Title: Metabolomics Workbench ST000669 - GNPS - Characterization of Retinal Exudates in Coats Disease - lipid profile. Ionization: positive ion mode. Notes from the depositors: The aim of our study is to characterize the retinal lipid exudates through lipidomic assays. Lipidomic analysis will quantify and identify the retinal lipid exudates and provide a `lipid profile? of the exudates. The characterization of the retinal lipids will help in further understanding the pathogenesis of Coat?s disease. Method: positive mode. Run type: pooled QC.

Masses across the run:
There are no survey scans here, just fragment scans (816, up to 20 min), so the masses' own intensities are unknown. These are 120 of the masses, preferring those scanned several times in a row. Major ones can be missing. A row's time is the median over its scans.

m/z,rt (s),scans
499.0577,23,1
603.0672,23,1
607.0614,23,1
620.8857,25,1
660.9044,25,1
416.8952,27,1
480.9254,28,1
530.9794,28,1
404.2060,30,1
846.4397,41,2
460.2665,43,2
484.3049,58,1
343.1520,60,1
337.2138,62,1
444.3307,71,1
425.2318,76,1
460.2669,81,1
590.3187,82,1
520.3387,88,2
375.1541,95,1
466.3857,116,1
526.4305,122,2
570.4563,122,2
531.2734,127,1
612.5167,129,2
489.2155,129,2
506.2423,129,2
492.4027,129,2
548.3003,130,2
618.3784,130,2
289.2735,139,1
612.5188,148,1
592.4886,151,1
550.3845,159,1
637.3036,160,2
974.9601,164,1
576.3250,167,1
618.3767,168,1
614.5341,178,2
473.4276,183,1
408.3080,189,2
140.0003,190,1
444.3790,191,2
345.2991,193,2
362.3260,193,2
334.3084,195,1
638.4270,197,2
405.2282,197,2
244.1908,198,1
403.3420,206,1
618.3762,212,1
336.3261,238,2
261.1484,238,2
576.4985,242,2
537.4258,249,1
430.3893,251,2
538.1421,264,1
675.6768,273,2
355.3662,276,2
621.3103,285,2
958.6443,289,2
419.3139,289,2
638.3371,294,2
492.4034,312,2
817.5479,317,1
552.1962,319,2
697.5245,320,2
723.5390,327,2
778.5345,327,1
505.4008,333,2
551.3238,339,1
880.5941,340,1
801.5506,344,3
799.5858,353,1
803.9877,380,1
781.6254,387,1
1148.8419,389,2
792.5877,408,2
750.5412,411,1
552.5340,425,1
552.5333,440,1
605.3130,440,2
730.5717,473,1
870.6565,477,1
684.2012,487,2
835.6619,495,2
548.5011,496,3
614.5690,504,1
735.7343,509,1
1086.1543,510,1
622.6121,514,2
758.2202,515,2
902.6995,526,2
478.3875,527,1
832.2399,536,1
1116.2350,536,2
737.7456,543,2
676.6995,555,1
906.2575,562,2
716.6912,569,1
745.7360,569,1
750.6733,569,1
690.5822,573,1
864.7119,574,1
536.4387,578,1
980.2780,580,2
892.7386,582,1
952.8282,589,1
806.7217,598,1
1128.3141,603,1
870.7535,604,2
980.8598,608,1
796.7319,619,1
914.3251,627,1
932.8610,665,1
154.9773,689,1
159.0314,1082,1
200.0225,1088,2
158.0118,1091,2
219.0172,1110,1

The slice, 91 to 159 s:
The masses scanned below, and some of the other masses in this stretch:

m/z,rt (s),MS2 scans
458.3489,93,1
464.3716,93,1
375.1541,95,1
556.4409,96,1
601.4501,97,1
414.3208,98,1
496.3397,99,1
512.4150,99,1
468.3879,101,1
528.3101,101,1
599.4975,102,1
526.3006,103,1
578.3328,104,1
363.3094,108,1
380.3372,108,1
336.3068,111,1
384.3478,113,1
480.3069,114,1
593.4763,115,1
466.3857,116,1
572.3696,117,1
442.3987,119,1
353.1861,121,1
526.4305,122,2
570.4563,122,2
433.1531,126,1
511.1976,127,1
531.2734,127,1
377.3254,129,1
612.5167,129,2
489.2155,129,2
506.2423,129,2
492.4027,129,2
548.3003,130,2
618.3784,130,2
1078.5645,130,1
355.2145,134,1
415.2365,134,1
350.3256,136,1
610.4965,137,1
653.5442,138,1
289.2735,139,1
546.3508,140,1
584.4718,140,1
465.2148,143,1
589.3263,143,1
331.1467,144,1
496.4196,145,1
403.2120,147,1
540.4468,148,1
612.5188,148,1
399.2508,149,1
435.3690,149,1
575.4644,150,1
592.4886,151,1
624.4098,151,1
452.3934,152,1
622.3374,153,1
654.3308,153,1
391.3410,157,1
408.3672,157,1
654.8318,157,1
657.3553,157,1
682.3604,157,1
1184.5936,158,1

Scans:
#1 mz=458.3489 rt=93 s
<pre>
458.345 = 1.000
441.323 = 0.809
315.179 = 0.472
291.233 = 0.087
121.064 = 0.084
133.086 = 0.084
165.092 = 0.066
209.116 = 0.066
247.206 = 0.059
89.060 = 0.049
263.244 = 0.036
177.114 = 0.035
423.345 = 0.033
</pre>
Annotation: Likely formula C25H44O6 ([M+NH4]+, ion C25H48NO6+). (p = 0.98). Likely class: Benzene and substituted derivatives.
Peak assignments: m/z 121.064 C8H9O+; m/z 165.092 C10H13O2+; m/z 247.206 C17H27O+; m/z 315.179 C16H27O6+; m/z 441.323 C25H45O6+ loss of NH3; m/z 458.345 precursor
Possible structures for C25H44O6 [M+NH4]+ (probability): CCCCCCC(C)(C)c1ccc(OCCOCCOCCOCCOCCO)cc1, p=0.50; CCCCCCCCCc1ccc(OCCOCCOCCOCCOCCO)cc1, p=0.06; CCC(C)CCC(CC)c1ccc(OCCOCCOCCOCCOCCO)cc1, p=0.04; CCCCCC(C)(CC)c1ccc(OCCOCCOCCOCCOCCO)cc1, p=0.04; none of these, p=0.36

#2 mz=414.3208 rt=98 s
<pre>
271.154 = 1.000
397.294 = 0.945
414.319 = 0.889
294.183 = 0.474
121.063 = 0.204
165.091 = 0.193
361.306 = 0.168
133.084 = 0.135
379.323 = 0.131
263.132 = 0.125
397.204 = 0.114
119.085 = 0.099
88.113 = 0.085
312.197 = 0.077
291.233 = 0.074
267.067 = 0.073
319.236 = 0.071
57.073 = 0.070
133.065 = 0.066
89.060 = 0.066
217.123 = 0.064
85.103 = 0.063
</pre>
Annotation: Likely formula C23H40O5 ([M+NH4]+, ion C23H44NO5+). (p = 0.94).
Peak assignments: m/z 119.085 C9H11+; m/z 133.065 C9H9O+; m/z 165.091 C10H13O2+; m/z 217.123 C14H17O2+; m/z 271.154 C14H23O5+; m/z 397.294 C23H41O5+ loss of NH3; m/z 414.319 precursor
Possible structures for C23H40O5 [M+NH4]+ (probability): CCCCCCC(C)(C)c1ccc(OCCOCCOCCOCCO)cc1, p=0.08; nonoxynol 4, CCCCCCCCCc1ccc(OCCOCCOCCOCCO)cc1, p=0.06; none of these, p=0.86

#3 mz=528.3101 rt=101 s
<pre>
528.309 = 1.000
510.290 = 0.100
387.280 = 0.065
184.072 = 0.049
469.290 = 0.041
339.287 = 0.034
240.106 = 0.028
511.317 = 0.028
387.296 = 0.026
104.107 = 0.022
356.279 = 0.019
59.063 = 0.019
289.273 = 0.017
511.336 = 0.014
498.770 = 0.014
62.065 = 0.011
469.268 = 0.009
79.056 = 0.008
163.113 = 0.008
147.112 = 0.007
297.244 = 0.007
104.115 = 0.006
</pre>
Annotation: Precursor ion composition C27H47NO7P+; no structure assigned.
Peak assignments: m/z 104.107 C5H14NO+; m/z 289.273 C17H37O3+; m/z 297.244 C18H33O3+; m/z 356.279 C20H38NO4+; m/z 528.309 precursor

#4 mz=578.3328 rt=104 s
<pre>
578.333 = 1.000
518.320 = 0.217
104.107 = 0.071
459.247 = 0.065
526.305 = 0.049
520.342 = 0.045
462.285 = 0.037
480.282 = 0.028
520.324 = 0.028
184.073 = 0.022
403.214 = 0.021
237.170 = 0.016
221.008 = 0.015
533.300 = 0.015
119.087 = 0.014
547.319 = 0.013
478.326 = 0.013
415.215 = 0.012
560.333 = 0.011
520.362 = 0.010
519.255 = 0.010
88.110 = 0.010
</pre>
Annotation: By mass alone: 119.087 C9H11+, 104.107 C5H14NO+. Formula: undetermined. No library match.

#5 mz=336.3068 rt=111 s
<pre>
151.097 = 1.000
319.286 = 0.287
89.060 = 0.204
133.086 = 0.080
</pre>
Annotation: Likely Triethylene Glycol Monododecyl Ether, CCCCCCCCCCCCOCCOCCOCCO or a close isomer (C18H38O4, [M+NH4]+). (p = 0.80). Likely class: Organooxygen compounds.
Peak assignments: m/z 151.097 C6H15O4+; m/z 319.286 C18H39O4+ loss of NH3

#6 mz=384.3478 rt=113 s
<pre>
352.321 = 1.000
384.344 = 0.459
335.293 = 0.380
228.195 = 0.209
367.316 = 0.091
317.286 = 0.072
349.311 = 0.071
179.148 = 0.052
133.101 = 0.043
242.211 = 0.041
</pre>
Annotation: Likely formula C23H45NO3 ([M+H]+, ion C23H46NO3+). (p = 0.93).
Peak assignments: m/z 133.101 C10H13+; m/z 228.195 C13H26NO2+; m/z 242.211 C14H28NO2+; m/z 317.286 C22H37O+; m/z 335.293 C22H39O2+; m/z 349.311 C23H41O2+ loss of H2O + NH3; m/z 352.321 C22H42NO2+ loss of CH4O; m/z 384.344 precursor

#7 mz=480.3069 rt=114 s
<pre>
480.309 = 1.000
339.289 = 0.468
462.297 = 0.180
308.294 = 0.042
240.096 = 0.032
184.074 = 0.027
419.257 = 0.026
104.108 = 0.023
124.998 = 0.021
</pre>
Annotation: The ion is C23H47NO7P+. (p = 1.00).
Peak assignments: m/z 104.108 C5H14NO+; m/z 184.074 C5H15NO4P+; m/z 308.294 C20H38NO+; m/z 339.289 C21H39O3+; m/z 419.257 C21H40O6P+ loss of C2H7NO; m/z 462.297 C23H45NO6P+ loss of H2O; m/z 480.309 precursor

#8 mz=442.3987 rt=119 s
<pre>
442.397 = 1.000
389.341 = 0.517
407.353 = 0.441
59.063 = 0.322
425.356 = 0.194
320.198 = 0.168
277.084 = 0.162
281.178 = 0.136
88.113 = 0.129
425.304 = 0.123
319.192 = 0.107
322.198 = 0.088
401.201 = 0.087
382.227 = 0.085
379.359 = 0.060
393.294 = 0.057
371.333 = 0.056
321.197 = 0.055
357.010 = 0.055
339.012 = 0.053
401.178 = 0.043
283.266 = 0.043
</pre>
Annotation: By mass alone: 88.113 C5H14N+. Formula: undetermined. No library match.

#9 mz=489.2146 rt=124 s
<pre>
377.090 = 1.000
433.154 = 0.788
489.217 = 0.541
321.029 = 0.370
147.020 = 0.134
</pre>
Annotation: Ion formula probably C23H39O7P2+. This ion alone may not settle the call. (p = 0.80).
Peak assignments: m/z 147.020 C5H8O3P+; m/z 321.029 C11H15O7P2+; m/z 377.090 C15H23O7P2+; m/z 433.154 C19H31O7P2+ loss of C4H8; m/z 489.217 precursor

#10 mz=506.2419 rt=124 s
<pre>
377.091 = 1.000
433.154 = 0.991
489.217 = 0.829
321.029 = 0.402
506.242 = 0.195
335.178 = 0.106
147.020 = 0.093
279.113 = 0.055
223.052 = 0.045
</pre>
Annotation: Likely formula C23H38O7P2 ([M+NH4]+, ion C23H42NO7P2+). (p = 0.81).
Peak assignments: m/z 147.020 C5H8O3P+; m/z 223.052 C11H12O3P+; m/z 321.029 C11H15O7P2+; m/z 335.178 C19H28O3P+; m/z 377.091 C15H23O7P2+; m/z 433.154 C19H31O7P2+ loss of C4H11N; m/z 489.217 C23H39O7P2+ loss of NH3; m/z 506.242 precursor
Possible structures for C23H38O7P2 [M+NH4]+ (probability): CC(C)(C)c1cc(C(C)(C)C)c(OP2OCC3(CO2)COP(=O)(O)OC3)c(C(C)(C)C)c1 (in silico), p=0.18; none of these, p=0.82

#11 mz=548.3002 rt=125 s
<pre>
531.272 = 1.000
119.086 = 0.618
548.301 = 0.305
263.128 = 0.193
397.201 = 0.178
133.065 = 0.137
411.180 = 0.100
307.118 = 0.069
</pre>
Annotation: Likely formula C33H38O6 ([M+NH4]+, ion C33H42NO6+). (p = 0.90).
Peak assignments: m/z 119.086 C9H11+; m/z 133.065 C9H9O+; m/z 263.128 C15H19O4+; m/z 307.118 C16H19O6+; m/z 397.201 C24H29O5+; m/z 411.180 C24H27O6+; m/z 531.272 C33H39O6+ loss of NH3; m/z 548.301 precursor

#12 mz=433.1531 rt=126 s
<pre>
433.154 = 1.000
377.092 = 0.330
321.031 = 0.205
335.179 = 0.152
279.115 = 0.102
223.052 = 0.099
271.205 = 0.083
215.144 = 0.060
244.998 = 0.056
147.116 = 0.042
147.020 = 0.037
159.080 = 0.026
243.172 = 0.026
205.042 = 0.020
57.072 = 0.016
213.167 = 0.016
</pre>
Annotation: Mass differences fit C4H8 to 377.092, H3PO4 to 335.179. By mass alone: 147.116 C11H15+. Candidate ion formulas, none certain: C24H27NaO4P+ 0.10. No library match.

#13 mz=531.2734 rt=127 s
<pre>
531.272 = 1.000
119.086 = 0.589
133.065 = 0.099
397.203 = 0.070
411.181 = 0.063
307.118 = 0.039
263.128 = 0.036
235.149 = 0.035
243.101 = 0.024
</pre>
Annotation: Appears at about the same time as scan 11, and the two masses fit one molecule, C33H38O6, as [M+NH4]+ there and [M+H]+ here. The ion is then C33H39O6+.
Peak assignments: m/z 119.086 C9H11+; m/z 133.065 C9H9O+; m/z 235.149 C18H19+; m/z 243.101 C15H15O3+; m/z 263.128 C15H19O4+; m/z 307.118 C16H19O6+; m/z 397.203 C24H29O5+; m/z 411.181 C24H27O6+; m/z 531.272 precursor

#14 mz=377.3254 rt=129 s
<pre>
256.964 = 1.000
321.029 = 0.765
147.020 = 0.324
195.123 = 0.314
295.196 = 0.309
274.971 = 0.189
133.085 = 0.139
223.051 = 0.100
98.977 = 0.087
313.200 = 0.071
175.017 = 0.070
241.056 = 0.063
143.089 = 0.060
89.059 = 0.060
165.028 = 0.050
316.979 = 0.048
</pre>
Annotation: Ion formula probably C21H45O5+.

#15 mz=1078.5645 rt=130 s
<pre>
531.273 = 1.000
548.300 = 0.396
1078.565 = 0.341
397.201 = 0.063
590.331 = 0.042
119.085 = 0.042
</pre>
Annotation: Comes out with scan 11, and together they fit one molecule, C33H38O6, as [M+NH4]+ there and [2M+NH4]+ here. That would make the ion C66H80NO12+.

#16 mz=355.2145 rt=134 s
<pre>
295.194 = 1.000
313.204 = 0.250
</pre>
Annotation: Mass differences fit C2H2O to 313.204, C2H4O2 to 295.194. Formula: undetermined. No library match.

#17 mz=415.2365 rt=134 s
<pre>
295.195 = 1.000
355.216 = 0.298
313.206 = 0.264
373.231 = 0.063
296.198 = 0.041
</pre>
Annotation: Mass differences fit C2H4O2 to 355.216. Candidate ion formulas, none certain: C19H35N4O4S+ 0.13. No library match.

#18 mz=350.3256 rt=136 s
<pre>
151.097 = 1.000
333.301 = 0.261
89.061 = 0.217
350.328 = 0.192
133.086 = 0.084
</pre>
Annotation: Tentatively 2-[2-(2-tridecoxyethoxy)ethoxy]ethanol, CCCCCCCCCCCCCOCCOCCOCCO or a related isomer (C19H40O4, [M+NH4]+). (p = 0.51).
Peak assignments: m/z 151.097 C6H15O4+; m/z 333.301 C19H41O4+ loss of NH3; m/z 350.328 precursor

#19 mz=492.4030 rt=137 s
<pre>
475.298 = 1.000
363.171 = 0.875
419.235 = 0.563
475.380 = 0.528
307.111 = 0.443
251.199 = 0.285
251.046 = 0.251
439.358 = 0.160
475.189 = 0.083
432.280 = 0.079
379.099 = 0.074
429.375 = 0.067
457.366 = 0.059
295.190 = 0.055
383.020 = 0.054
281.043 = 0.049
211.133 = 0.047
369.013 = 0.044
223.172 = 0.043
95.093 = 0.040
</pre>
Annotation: Ion formula probably C30H54NO4+. The call may need more than this one scan. Some main peaks are unassigned, so the spectrum may be mixed.

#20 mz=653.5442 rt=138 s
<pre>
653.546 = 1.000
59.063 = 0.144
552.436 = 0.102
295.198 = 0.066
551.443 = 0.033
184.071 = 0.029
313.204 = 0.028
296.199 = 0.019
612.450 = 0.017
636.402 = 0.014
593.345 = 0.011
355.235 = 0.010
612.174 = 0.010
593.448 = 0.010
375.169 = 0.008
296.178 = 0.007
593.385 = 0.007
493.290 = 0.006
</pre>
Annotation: The ion is C38H73N2O6+. This ion alone may not settle the call. (p = 0.91).
Peak assignments: m/z 313.204 C20H27NO2+•; m/z 551.443 C32H59N2O5+; m/z 552.436 C33H60O6+•; m/z 653.546 precursor

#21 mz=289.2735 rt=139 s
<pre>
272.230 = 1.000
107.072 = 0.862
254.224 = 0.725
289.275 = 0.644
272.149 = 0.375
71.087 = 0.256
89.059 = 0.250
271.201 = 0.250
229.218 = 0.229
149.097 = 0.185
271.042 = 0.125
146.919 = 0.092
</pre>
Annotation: Ion formula probably C17H37O3+. The call may need more than this one scan.

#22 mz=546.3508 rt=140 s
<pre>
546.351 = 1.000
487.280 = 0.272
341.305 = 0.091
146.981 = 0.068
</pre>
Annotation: Probably LPC 18:0, C26H54NO7P, as [M+Na]+. (p = 0.74).
Peak assignments: m/z 146.981 C2H5NaO4P+; m/z 341.305 C21H41O3+; m/z 487.280 C23H45NaO7P+ loss of C3H9N; m/z 546.351 precursor

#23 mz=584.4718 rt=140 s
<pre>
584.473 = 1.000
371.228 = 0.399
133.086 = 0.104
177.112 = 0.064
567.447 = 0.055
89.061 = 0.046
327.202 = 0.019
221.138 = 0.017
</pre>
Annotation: Tentatively CCCCCCCCCCCCCCOCCOCCOCCOCCOCCOCCOCCOCCO or a related isomer (C30H62O9, [M+NH4]+). (p = 0.51). Likely class: Organooxygen compounds.
Peak assignments: m/z 89.061 C4H9O2+; m/z 133.086 C6H13O3+; m/z 177.112 C8H17O4+; m/z 221.138 C10H21O5+; m/z 327.202 C14H31O8+; m/z 371.228 C16H35O9+; m/z 567.447 C30H63O9+ loss of NH3; m/z 584.473 precursor
Possible structures for C30H62O9 [M+NH4]+ (probability): CCCCCCCCCCCCCCOCCOCCOCCOCCOCCOCCOCCOCCO, p=0.39; CCCCCCCCCCCCC(C)OCCOCCOCCOCCOCCOCCOCCOCCO (in silico), p=0.05; none of these, p=0.56

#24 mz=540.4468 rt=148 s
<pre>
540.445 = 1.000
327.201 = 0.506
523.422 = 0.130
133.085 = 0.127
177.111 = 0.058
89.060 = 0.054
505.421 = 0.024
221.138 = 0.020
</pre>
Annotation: Likely formula C28H58O8 ([M+NH4]+, ion C28H62NO8+). (p = 0.87).
Peak assignments: m/z 327.201 C14H31O8+; m/z 523.422 C28H59O8+ loss of NH3; m/z 540.445 precursor
Possible structures for C28H58O8 [M+NH4]+ (probability): CCCCCCCCCCCCCCOCCOCCOCCOCCOCCOCCOCCO, p=0.26; CCCCCCCCCCCCC(C)OCCOCCOCCOCCOCCOCCOCCO (in silico), p=0.06; none of these, p=0.68

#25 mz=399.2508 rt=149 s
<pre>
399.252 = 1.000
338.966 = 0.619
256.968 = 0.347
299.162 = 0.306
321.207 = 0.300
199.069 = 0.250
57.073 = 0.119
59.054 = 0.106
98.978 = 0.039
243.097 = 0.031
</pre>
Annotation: Ion formula probably C18H40O7P+.

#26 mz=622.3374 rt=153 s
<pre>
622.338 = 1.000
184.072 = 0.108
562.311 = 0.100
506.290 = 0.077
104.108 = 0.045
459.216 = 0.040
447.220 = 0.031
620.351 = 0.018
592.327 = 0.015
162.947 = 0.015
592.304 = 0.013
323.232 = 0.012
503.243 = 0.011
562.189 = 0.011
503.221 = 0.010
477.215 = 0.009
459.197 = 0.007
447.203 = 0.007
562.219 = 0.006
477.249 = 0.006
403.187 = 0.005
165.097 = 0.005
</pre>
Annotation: Mass differences fit CH2O to 592.327. By mass alone: 104.108 C5H14NO+. Formula: undetermined. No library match.

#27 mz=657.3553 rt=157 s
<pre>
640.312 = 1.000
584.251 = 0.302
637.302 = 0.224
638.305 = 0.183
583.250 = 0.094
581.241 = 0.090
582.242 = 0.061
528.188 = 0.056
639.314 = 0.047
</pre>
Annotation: Candidate ion formulas, none certain: C37H54O8P+ 0.11. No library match.

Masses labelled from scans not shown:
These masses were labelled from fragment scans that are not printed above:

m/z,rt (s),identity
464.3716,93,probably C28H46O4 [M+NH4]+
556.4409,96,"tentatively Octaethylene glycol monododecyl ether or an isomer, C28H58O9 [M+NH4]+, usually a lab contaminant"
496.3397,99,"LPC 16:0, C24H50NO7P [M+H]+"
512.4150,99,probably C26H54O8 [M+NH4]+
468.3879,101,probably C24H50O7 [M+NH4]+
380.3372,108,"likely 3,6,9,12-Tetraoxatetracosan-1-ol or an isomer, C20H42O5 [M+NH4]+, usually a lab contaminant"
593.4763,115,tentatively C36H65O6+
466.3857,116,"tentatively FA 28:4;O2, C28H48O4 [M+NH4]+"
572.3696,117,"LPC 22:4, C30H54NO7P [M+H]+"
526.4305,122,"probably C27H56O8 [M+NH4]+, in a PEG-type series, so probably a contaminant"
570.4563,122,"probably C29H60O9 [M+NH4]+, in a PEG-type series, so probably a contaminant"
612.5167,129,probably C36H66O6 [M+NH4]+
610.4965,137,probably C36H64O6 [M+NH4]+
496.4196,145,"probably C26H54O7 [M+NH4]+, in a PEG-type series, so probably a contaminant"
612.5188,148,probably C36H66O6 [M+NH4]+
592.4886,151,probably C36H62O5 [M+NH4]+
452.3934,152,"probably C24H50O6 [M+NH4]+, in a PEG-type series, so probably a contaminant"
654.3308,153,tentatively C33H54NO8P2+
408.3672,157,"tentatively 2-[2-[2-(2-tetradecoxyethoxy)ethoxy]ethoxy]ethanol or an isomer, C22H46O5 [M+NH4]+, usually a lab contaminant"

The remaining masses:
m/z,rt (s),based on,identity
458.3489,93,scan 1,probably C25H44O6 [M+NH4]+
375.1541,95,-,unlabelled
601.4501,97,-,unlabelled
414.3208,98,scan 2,probably C23H40O5 [M+NH4]+
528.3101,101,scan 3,C27H47NO7P+
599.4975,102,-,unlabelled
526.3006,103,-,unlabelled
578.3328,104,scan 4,unlabelled
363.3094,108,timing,"probably [M+H]+ of the molecule that gives 380.3372 (likely 3,6,9,12-Tetraoxatetracosan-1-ol or an isomer), usually a lab contaminant"
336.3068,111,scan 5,"likely Triethylene Glycol Monododecyl Ether or an isomer, C18H38O4 [M+NH4]+, usually a lab contaminant"
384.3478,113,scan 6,probably C23H45NO3 [M+H]+
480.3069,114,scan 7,C23H47NO7P+
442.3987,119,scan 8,unlabelled
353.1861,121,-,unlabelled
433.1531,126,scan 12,unlabelled
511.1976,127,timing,probably [M+Na]+ of the molecule that gives 506.2423 (C23H38O7P2)
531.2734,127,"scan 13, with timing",probably [M+H]+ of the molecule that gives 548.3003 (C33H38O6)
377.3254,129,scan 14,tentatively C21H45O5+
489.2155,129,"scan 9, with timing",probably [M+H]+ of the molecule that gives 506.2423 (C23H38O7P2)
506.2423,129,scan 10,probably C23H38O7P2 [M+NH4]+
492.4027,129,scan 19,tentatively C30H54NO4+ (the spectrum may be mixed)
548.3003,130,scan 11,probably C33H38O6 [M+NH4]+
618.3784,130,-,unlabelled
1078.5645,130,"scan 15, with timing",probably [2M+NH4]+ of the molecule that gives 548.3003 (C33H38O6)
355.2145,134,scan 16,unlabelled
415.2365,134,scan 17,unlabelled
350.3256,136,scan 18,"tentatively 2-[2-(2-tridecoxyethoxy)ethoxy]ethanol or an isomer, C19H40O4 [M+NH4]+, usually a lab contaminant"
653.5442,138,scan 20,probably C38H73N2O6+
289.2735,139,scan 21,tentatively C17H37O3+
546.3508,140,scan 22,"likely LPC 18:0, C26H54NO7P [M+Na]+"
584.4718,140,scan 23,"tentatively CCCCCCCCCCCCCCOCCOCCOCCOCCOCCOCCOCCOCCO or an isomer, C30H62O9 [M+NH4]+, usually a lab contaminant"
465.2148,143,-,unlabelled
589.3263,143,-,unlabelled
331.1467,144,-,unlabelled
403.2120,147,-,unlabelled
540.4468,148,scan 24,"probably C28H58O8 [M+NH4]+, in a PEG-type series, so probably a contaminant"
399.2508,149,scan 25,tentatively C18H40O7P+
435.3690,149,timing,"probably [M+H]+ of the molecule that gives 452.3934 (C24H50O6), in a PEG-type series, so probably a contaminant"
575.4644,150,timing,probably [M+H]+ of the molecule that gives 592.4886 (C36H62O5)
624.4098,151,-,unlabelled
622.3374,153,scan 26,unlabelled
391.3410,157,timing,"probably [M+H]+ of the molecule that gives 408.3672 (C22H46O5), usually a lab contaminant"
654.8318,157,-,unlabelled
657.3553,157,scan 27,unlabelled
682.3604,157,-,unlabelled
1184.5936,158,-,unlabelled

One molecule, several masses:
- At 108 s, 2 masses probably come from one molecule, likely 3,6,9,12-Tetraoxatetracosan-1-ol or an isomer (C20H42O5), usually a lab contaminant: 380.3372 [M+NH4]+ and 363.3094 [M+H]+.
- At 129 s, 3 masses probably come from one molecule, C23H38O7P2: 506.2423 [M+NH4]+, 489.2155 [M+H]+ and 511.1976 [M+Na]+.
- At 130 s, 3 masses probably come from one molecule, C33H38O6: 548.3003 [M+NH4]+, 531.2734 [M+H]+ and 1078.5645 [2M+NH4]+.
- At 151 s, 2 masses probably come from one molecule, C36H62O5: 592.4886 [M+NH4]+ and 575.4644 [M+H]+.
- At 152 s, 2 masses probably come from one molecule, C24H50O6, in a PEG-type series, so probably a contaminant: 452.3934 [M+NH4]+ and 435.3690 [M+H]+.
- At 157 s, 2 masses probably come from one molecule, tentatively 2-[2-[2-(2-tetradecoxyethoxy)ethoxy]ethoxy]ethanol or an isomer (C22H46O5), usually a lab contaminant: 408.3672 [M+NH4]+ and 391.3410 [M+H]+.